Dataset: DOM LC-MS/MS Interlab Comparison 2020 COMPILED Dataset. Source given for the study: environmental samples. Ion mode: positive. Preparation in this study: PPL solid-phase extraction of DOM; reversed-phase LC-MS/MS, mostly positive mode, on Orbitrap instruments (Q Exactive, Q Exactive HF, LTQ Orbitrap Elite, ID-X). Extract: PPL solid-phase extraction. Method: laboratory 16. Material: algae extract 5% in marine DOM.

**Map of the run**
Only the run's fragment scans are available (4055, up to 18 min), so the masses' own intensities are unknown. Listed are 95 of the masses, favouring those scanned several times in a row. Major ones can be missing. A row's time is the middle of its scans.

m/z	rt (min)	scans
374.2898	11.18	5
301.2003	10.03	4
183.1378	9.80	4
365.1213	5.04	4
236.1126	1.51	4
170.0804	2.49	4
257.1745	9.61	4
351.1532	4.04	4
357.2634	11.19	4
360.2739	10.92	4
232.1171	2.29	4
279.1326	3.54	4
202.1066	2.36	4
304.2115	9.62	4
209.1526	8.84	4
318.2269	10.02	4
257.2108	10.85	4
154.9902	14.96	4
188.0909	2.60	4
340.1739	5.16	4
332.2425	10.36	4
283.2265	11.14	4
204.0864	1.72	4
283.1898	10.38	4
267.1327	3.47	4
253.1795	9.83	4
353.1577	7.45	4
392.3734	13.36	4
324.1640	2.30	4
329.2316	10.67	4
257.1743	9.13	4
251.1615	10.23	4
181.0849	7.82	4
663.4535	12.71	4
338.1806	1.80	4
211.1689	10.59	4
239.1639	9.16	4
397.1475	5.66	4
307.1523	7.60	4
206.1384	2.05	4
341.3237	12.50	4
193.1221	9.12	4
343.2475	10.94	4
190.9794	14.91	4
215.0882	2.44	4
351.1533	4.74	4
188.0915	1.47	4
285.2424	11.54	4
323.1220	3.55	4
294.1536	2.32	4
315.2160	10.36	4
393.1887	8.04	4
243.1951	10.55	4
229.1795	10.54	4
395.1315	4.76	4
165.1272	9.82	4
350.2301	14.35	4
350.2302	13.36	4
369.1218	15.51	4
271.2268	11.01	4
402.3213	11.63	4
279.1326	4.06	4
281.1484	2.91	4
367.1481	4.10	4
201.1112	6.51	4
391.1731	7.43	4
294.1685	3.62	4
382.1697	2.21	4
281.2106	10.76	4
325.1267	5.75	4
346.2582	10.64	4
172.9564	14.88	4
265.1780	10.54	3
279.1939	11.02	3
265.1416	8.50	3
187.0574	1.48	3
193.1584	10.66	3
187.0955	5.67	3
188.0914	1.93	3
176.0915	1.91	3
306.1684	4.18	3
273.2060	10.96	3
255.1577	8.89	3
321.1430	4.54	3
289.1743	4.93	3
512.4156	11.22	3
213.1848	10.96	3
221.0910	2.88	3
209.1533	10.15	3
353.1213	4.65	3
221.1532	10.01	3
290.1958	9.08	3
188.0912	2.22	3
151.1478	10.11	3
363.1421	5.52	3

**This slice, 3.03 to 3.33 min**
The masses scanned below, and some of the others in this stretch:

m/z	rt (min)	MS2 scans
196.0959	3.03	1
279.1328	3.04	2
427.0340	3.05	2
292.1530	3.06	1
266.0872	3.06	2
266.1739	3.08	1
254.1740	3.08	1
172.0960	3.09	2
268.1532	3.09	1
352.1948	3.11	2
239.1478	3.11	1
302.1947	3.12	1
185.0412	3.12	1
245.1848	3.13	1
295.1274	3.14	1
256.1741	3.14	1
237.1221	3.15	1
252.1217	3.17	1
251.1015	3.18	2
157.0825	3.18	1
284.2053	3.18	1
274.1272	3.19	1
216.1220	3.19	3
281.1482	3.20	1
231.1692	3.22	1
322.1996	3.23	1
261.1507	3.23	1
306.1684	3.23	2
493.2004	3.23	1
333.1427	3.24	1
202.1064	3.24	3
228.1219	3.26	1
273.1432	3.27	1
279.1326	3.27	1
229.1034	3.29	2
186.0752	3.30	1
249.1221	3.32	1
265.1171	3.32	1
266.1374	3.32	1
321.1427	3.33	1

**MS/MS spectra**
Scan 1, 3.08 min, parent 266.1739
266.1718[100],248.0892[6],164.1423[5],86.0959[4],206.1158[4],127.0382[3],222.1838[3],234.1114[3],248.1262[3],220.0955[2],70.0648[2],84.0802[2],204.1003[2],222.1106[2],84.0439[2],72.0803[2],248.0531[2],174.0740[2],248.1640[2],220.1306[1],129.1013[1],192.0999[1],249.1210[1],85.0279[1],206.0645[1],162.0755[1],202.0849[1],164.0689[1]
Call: Losses from the precursor: H2O to 248.1640, CO2 to 222.1838, C2H6O to 220.1306. Fragments with one fitting formula: 164.1423 C11H18N+, 86.0959 C5H12N+, 85.0279 C4H5O2+, 84.0802 C5H10N+, 84.0439 C4H6NO+, 72.0803 C4H10N+, 70.0648 C4H8N+. Commonly read as 86.0959 (leucine or isoleucine immonium), 84.0802 (lysine or pipecolate immonium), 84.0439 (glutamate or glutamine fragment), though other structures fit.

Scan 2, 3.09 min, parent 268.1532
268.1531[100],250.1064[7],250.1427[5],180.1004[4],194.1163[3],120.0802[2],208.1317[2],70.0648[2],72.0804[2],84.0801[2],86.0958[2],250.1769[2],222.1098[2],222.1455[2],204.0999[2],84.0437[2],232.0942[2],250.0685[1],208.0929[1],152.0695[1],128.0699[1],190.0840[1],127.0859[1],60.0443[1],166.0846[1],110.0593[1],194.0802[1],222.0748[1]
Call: C14H22NO4+; most likely C14H21NO4 as [M+H]+. No structure assigned.
Peaks: 268.1531 = C14H22NO4+ (precursor) | 250.1427 = C14H20NO3+ loss of H2O | 208.1317 = C12H18NO2+ loss of C2H4O2 | 194.1163 = C11H16NO2+ loss of C3H6O2 | 194.0802 = C10H12NO3+ loss of C4H10O | 180.1004 = C10H14NO2+ loss of C4H8O2 | 152.0695 = C8H10NO2+ | 128.0699 = C6H10NO2+ | 120.0802 = C8H10N+ | 110.0593 = C6H8NO+ | 86.0958 = C5H12N+ | 84.0801 = C5H10N+ | 84.0437 = C4H6NO+ | 72.0804 = C4H10N+ | 70.0648 = C4H8N+ | 60.0443 = C2H6NO+
Structure candidates for C14H21NO4 [M+H]+, most likely first: 3,5-diethoxycarbonyl-1,4-dihydrocollidine, CCOC(=O)C1=C(C)NC(C)=C(C(=O)OCC)C1C 0.24 | Aspersitin, CCC(C)C(=O)C1=C(N)C(C)(O)C(=O)C(C)=C1OC 0.04 | other 0.72

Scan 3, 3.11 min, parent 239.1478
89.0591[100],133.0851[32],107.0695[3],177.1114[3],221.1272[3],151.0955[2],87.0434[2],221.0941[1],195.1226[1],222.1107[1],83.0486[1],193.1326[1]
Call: Tentatively pentaethylene glycol, OCCOCCOCCOCCOCCO (C10H22O6, [M+H]+). Likely class: Organooxygen compounds.
Peaks: 133.0851 = C6H13O3+ | 89.0591 = C4H9O2+
Structure candidates for C10H22O6 [M+H]+, most likely first: pentaethylene glycol, OCCOCCOCCOCCOCCO 0.54 | other 0.46

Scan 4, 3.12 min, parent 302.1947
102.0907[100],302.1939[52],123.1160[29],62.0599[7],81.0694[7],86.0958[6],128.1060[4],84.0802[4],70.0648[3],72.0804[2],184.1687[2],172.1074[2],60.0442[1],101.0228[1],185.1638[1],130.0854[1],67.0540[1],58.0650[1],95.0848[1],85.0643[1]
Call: Tentatively CC1(C)CC(OC(=O)CCC(=O)O)CC(C)(C)N1CCO (C15H27NO5, [M+H]+).
Peaks: 302.1939 = C15H28NO5+ (precursor) | 128.1060 = C7H14NO+ | 123.1160 = C9H15+ | 102.0907 = C5H12NO+ | 86.0958 = C5H12N+ | 81.0694 = C6H9+ | 62.0599 = C2H8NO+
Structure candidates for C15H27NO5 [M+H]+, most likely first: CC1(C)CC(OC(=O)CCC(=O)O)CC(C)(C)N1CCO 0.64 | CC1(C)CC(O)CC(C)(C)N1CCOC(=O)CCC(=O)O 0.05 | CCON1C(C)(C)CC(OC(=O)CCC(=O)O)CC1(C)C 0.04 | CC(O)N1C(C)(C)CC(OC(=O)CCC(=O)O)CC1(C)C 0.03 | other 0.24

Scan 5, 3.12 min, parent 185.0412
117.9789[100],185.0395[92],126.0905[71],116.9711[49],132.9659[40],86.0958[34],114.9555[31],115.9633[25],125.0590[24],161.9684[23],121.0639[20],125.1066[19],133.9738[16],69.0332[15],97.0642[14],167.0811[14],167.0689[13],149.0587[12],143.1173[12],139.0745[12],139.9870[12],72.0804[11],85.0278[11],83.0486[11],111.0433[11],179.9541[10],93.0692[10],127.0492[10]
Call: Fragments with one fitting formula: 127.0492 C5H7N2O2+, 85.0278 C4H5O2+.

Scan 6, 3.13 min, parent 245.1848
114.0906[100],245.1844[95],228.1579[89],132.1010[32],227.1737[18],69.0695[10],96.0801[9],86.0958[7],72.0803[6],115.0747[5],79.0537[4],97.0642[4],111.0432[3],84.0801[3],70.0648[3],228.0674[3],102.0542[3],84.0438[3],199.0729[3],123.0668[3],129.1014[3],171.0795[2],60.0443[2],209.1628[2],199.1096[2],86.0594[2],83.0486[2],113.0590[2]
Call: Likely N-(6-aminohexanoyl)-6-aminohexanoic acid, NCCCCCC(=O)NCCCCCC(=O)O (C12H24N2O3, [M+H]+). Likely class: Fatty Acyls.
Peaks: 245.1844 = C12H25N2O3+ (precursor) | 228.1579 = C12H22NO3+ loss of NH3 | 227.1737 = C12H23N2O2+ loss of H2O | 132.1010 = C6H14NO2+ from *NCCCCCC(=O)O | 115.0747 = C6H11O2+ from *CCCCCC(=O)O | 114.0906 = C6H12NO+ from *C(=O)CCCCCN | 96.0801 = C6H10N+ | 86.0958 = C5H12N+ from *CCCCCN | 72.0803 = C4H10N+ from *CCCCN | 69.0695 = C5H9+
Structure candidates for C12H24N2O3 [M+H]+, most likely first: N-(6-aminohexanoyl)-6-aminohexanoic acid, NCCCCCC(=O)NCCCCCC(=O)O 0.72 | other 0.28

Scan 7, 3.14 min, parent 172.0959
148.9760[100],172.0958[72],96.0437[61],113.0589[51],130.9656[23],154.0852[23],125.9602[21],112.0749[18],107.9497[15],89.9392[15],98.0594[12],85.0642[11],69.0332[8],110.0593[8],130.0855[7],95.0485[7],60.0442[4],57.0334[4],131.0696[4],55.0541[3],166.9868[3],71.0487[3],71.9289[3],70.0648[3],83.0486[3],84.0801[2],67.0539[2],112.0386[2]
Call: Best ion formula, uncertain: C8H14NO3+.
Peaks: 172.0958 = C8H14NO3+ (precursor) | 154.0852 = C8H12NO2+ loss of H2O | 130.0855 = C6H12NO2+ loss of C2H2O | 113.0589 = C6H9O2+ loss of C2H5NO | 112.0749 = C6H10NO+ loss of C2H4O2 | 110.0593 = C6H8NO+ loss of C2H6O2 | 98.0594 = C5H8NO+ loss of C3H6O2 | 96.0437 = C5H6NO+ loss of C3H8O2 | 95.0485 = C6H7O+ loss of C2H7NO2 | 85.0642 = C5H9O+ loss of C3H5NO2 | 69.0332 = C4H5O+ | 60.0442 = C2H6NO+ | 57.0334 = C3H5O+

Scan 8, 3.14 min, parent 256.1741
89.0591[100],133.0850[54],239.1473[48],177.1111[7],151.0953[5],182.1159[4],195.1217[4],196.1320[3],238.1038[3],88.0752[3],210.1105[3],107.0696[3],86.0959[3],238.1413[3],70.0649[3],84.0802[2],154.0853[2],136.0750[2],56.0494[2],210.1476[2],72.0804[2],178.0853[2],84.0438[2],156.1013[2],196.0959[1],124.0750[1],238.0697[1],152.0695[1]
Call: Elutes with scan 3, and together they fit one molecule, C10H22O6, as [M+H]+ there and [M+NH4]+ here. Likely pentaethylene glycol, OCCOCCOCCOCCOCCO (C10H22O6, [M+NH4]+). Likely class: Organooxygen compounds.
Peaks: 239.1473 = C10H23O6+ loss of NH3 | 177.1111 = C8H17O4+ from *CCOCCOCCOCCO | 151.0953 = C6H15O4+ from *OCCOCCOCCO | 133.0850 = C6H13O3+ from *CCOCCOCCO | 89.0591 = C4H9O2+ from *CCOCCO
Structure candidates for C10H22O6 [M+NH4]+, most likely first: pentaethylene glycol, OCCOCCOCCOCCOCCO 0.90 | other 0.10

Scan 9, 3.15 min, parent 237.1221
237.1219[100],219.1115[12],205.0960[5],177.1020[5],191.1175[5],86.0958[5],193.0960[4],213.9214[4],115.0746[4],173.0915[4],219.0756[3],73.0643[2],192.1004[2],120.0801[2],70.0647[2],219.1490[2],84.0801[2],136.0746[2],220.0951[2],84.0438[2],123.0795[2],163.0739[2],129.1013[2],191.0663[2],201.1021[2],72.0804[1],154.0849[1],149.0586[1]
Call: Best ion formula, uncertain: C12H17N2O3+. This scan alone may not settle the call.
Peaks: 237.1219 = C12H17N2O3+ (precursor) | 220.0951 = C12H14NO3+ loss of NH3 | 219.1115 = C12H15N2O2+ loss of H2O | 205.0960 = C11H13N2O2+ loss of CH4O | 201.1021 = C12H13N2O+ loss of 2 H2O | 193.0960 = C10H13N2O2+ loss of C2H4O | 192.1004 = C11H14NO2+ loss of CH3NO | 191.1175 = C11H15N2O+ loss of CH2O2 | 177.1020 = C10H13N2O+ loss of C2H4O2 | 173.0915 = C7H13N2O3+ loss of C5H4 | 163.0739 = C10H11O2+ loss of C2H6N2O | 154.0849 = C8H12NO2+ loss of C4H5NO | 149.0586 = C9H9O2+ loss of C3H8N2O | 136.0746 = C8H10NO+ | 129.1013 = C6H13N2O+ | 123.0795 = C8H11O+ | 120.0801 = C8H10N+ | 115.0746 = C6H11O2+ | 86.0958 = C5H12N+ | 84.0801 = C5H10N+ | 84.0438 = C4H6NO+ | 73.0643 = C4H9O+ | 72.0804 = C4H10N+ | 70.0647 = C4H8N+

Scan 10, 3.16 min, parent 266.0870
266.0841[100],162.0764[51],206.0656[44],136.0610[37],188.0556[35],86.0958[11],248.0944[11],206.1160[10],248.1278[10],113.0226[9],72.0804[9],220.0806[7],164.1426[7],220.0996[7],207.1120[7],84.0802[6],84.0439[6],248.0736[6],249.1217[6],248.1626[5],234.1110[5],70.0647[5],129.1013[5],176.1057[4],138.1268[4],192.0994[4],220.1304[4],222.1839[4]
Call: C10H12N5O4+; most likely C10H11N5O4 as [M+H]+. No structure assigned.
Peaks: 206.0656 = C8H8N5O2+ loss of C2H4O2 | 188.0556 = C8H6N5O+ loss of C2H6O3 | 113.0226 = C5H5O3+ | 84.0439 = C4H6NO+ | 70.0647 = C4H8N+

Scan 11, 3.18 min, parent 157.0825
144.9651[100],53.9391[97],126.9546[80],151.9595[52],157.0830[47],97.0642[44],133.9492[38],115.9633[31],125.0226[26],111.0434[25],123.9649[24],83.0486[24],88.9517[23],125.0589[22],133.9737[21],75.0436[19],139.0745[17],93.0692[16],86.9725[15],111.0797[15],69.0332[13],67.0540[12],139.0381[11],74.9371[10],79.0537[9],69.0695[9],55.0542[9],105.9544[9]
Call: Fragments with one fitting formula: 75.0436 C3H7O2+.

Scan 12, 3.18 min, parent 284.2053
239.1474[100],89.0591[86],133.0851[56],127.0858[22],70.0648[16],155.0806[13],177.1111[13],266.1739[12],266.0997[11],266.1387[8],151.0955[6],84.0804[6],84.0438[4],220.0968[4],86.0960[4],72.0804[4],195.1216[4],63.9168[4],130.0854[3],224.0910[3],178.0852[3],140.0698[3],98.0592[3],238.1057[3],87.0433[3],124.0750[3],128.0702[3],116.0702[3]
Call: C12H30NO6+; most likely C12H26O6 as [M+NH4]+. No structure assigned. Likely class: Organooxygen compounds.
Peaks: 239.1474 = C10H23O6+ loss of C2H7N | 151.0955 = C6H15O4+ | 133.0851 = C6H13O3+ | 89.0591 = C4H9O2+
Structure candidates for C12H26O6 [M+NH4]+, most likely first: 3,6,9,12,15-Pentaoxaheptadecan-1-ol, CCOCCOCCOCCOCCOCCO 0.26 | other 0.74

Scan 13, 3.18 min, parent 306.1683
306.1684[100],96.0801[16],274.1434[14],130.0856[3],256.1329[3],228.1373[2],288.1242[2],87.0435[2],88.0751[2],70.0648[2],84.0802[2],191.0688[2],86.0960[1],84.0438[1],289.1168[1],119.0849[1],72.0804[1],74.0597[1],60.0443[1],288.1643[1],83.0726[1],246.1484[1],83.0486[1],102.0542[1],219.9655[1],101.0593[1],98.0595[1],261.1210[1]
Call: C17H24NO4+; most likely C17H23NO4 as [M+H]+. No structure assigned.
Peaks: 306.1684 = C17H24NO4+ (precursor) | 274.1434 = C16H20NO3+ loss of CH4O | 256.1329 = C16H18NO2+ | 246.1484 = C15H20NO2+ loss of C2H4O2 | 228.1373 = C15H18NO+ loss of C2H6O3 | 191.0688 = C11H11O3+ | 130.0856 = C6H12NO2+ | 119.0849 = C9H11+ | 102.0542 = C4H8NO2+ | 101.0593 = C5H9O2+ | 98.0595 = C5H8NO+ | 96.0801 = C6H10N+ | 88.0751 = C4H10NO+ | 87.0435 = C4H7O2+ | 86.0960 = C5H12N+ | 84.0802 = C5H10N+ | 84.0438 = C4H6NO+ | 83.0486 = C5H7O+ | 74.0597 = C3H8NO+ | 72.0804 = C4H10N+ | 70.0648 = C4H8N+ | 60.0443 = C2H6NO+
Structure candidates for C17H23NO4 [M+H]+, most likely first: COC1CC=C2CCN3CCCC4(O)COC(=O)C=C4C23C1 0.18 | other 0.82

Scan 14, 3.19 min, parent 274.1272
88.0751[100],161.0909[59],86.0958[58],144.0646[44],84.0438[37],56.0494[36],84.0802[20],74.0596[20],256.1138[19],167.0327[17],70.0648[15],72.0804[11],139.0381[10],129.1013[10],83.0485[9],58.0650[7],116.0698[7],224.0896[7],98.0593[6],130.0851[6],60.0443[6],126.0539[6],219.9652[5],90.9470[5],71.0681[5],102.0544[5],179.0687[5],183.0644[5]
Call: C12H20NO6+; most likely C12H19NO6 as [M+H]+. No structure assigned.
Peaks: 224.0896 = C11H14NO4+ | 183.0644 = C9H11O4+ loss of C3H9NO2 | 179.0687 = C10H11O3+ | 144.0646 = C6H10NO3+ | 139.0381 = C7H7O3+ | 130.0851 = C6H12NO2+ | 126.0539 = C6H8NO2+ | 116.0698 = C5H10NO2+ | 102.0544 = C4H8NO2+ | 98.0593 = C5H8NO+ | 88.0751 = C4H10NO+ | 86.0958 = C5H12N+ | 84.0802 = C5H10N+ | 84.0438 = C4H6NO+ | 83.0485 = C5H7O+ | 74.0596 = C3H8NO+ | 72.0804 = C4H10N+ | 70.0648 = C4H8N+ | 60.0443 = C2H6NO+ | 58.0650 = C3H8N+ | 56.0494 = C3H6N+

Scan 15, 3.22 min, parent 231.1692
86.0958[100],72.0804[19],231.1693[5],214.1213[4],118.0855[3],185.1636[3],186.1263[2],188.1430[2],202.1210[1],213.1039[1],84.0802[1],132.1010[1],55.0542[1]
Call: Tentatively H-Ile-Val-OH, CCC(C)C(N)C(=O)NC(C(=O)O)C(C)C or a related isomer (C11H22N2O3, [M+H]+). Likely class: Carboxylic acids and derivatives.
Peaks: 231.1693 = C11H23N2O3+ (precursor) | 86.0958 = C5H12N+ | 72.0804 = C4H10N+
Structure candidates for C11H22N2O3 [M+H]+, most likely first: H-Ile-Val-OH, CCC(C)C(N)C(=O)NC(C(=O)O)C(C)C 0.26 | Leucylvaline, CC(C)CC(N)C(=O)NC(C(=O)O)C(C)C 0.06 | other 0.68

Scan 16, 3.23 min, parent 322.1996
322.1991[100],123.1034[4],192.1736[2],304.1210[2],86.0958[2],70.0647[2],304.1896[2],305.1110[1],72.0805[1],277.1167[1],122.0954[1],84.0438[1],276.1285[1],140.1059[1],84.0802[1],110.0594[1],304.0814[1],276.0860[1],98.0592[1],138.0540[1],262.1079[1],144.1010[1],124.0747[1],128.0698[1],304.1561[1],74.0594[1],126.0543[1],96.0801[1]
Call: Best ion formula, uncertain: C18H28NO4+. This scan alone may not settle the call.
Peaks: 322.1991 = C18H28NO4+ (precursor) | 304.1896 = C18H26NO3+ loss of H2O | 192.1736 = C13H22N+ | 144.1010 = C7H14NO2+ | 140.1059 = C8H14NO+ | 138.0540 = C7H8NO2+ | 128.0698 = C6H10NO2+ | 126.0543 = C6H8NO2+ | 124.0747 = C7H10NO+ | 122.0954 = C8H12N+ | 110.0594 = C6H8NO+ | 98.0592 = C5H8NO+ | 96.0801 = C6H10N+ | 86.0958 = C5H12N+ | 84.0802 = C5H10N+ | 84.0438 = C4H6NO+ | 74.0594 = C3H8NO+ | 72.0805 = C4H10N+ | 70.0647 = C4H8N+

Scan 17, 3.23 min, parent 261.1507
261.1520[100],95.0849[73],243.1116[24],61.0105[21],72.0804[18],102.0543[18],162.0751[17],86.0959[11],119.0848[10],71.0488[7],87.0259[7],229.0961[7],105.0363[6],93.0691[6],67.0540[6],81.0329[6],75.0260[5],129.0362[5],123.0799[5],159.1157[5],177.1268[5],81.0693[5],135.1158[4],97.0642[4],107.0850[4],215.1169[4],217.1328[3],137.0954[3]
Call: Fragments with one fitting formula: 95.0849 C7H11+, 81.0693 C6H9+, 67.0540 C5H7+.

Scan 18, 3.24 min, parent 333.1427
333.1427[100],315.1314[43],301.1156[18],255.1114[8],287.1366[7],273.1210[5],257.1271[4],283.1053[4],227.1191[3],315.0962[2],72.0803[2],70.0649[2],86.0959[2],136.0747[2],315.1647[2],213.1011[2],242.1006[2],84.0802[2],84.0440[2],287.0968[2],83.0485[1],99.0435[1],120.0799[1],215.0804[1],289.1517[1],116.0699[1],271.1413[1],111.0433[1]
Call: C17H21N2O5+; most likely C17H20N2O5 as [M+H]+. No structure assigned.
Peaks: 333.1427 = C17H21N2O5+ (precursor) | 315.1314 = C17H19N2O4+ loss of H2O | 301.1156 = C16H17N2O4+ loss of CH4O | 287.1366 = C16H19N2O3+ loss of CH2O2 | 283.1053 = C16H15N2O3+ | 273.1210 = C15H17N2O3+ loss of C2H4O2 | 257.1271 = C15H17N2O2+ loss of C2H4O3 | 255.1114 = C15H15N2O2+ loss of C2H6O3 | 242.1006 = C11H16NO5+ loss of C6H5N | 213.1011 = C13H13N2O+ | 136.0747 = C8H10NO+ | 86.0959 = C5H12N+ | 84.0802 = C5H10N+ | 84.0440 = C4H6NO+ | 72.0803 = C4H10N+ | 70.0649 = C4H8N+

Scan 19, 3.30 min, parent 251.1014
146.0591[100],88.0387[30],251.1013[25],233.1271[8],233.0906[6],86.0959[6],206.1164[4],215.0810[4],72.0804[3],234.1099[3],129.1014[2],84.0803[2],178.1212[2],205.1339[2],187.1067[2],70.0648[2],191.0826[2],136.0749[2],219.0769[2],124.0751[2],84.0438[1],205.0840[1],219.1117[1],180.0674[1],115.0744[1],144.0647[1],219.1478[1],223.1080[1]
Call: C12H15N2O4+; most likely C12H14N2O4 as [M+H]+. No structure assigned.
Peaks: 251.1013 = C12H15N2O4+ (precursor) | 233.0906 = C12H13N2O3+ loss of H2O | 146.0591 = C9H8NO+ | 88.0387 = C3H6NO2+
Structure candidates for C12H14N2O4 [M+H]+, most likely first: COC(=O)C(N)CC1(O)C(=O)Nc2ccccc21 (in silico) 0.10 | other 0.90

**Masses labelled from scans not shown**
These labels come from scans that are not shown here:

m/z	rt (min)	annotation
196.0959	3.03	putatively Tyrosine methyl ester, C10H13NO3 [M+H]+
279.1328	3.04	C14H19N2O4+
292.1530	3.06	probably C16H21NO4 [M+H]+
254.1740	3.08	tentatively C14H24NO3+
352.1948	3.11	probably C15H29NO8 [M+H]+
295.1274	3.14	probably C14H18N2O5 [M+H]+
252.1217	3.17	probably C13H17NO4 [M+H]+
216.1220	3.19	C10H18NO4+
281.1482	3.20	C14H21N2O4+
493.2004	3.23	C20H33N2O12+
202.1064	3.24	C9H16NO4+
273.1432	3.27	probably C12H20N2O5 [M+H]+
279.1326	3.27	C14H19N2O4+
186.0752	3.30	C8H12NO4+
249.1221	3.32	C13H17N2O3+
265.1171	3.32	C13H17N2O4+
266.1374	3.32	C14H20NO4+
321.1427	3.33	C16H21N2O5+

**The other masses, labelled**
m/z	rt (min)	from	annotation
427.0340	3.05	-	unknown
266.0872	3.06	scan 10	probably C10H11N5O4 [M+H]+
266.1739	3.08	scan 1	unknown
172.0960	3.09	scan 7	tentatively C8H14NO3+
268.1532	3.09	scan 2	probably C14H21NO4 [M+H]+
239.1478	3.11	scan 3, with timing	probably [M+H]+ of the molecule that gives 256.1741 (likely pentaethylene glycol), usually a lab contaminant
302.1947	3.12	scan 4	tentatively CC1(C)CC(OC(=O)CCC(=O)O)CC(C)(C)N1CCO, C15H27NO5 [M+H]+, usually a lab contaminant
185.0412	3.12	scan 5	unknown
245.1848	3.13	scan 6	likely N-(6-aminohexanoyl)-6-aminohexanoic acid, C12H24N2O3 [M+H]+, usually a lab contaminant
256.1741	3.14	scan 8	likely pentaethylene glycol, C10H22O6 [M+NH4]+, usually a lab contaminant
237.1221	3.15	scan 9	tentatively C12H17N2O3+
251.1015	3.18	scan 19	probably C12H14N2O4 [M+H]+
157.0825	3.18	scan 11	unknown
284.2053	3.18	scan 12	probably C12H26O6 [M+NH4]+
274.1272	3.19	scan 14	probably C12H19NO6 [M+H]+
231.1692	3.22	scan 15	tentatively H-Ile-Val-OH or an isomer, C11H22N2O3 [M+H]+
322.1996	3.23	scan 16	tentatively C18H28NO4+
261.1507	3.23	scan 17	unknown
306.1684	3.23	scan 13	probably C17H23NO4 [M+H]+
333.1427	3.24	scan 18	probably C17H20N2O5 [M+H]+
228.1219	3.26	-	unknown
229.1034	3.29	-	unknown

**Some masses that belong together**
- At 3.14 min, 2 masses probably come from one molecule, likely pentaethylene glycol (C10H22O6), usually a lab contaminant: 256.1741 [M+NH4]+ and 239.1478 [M+H]+.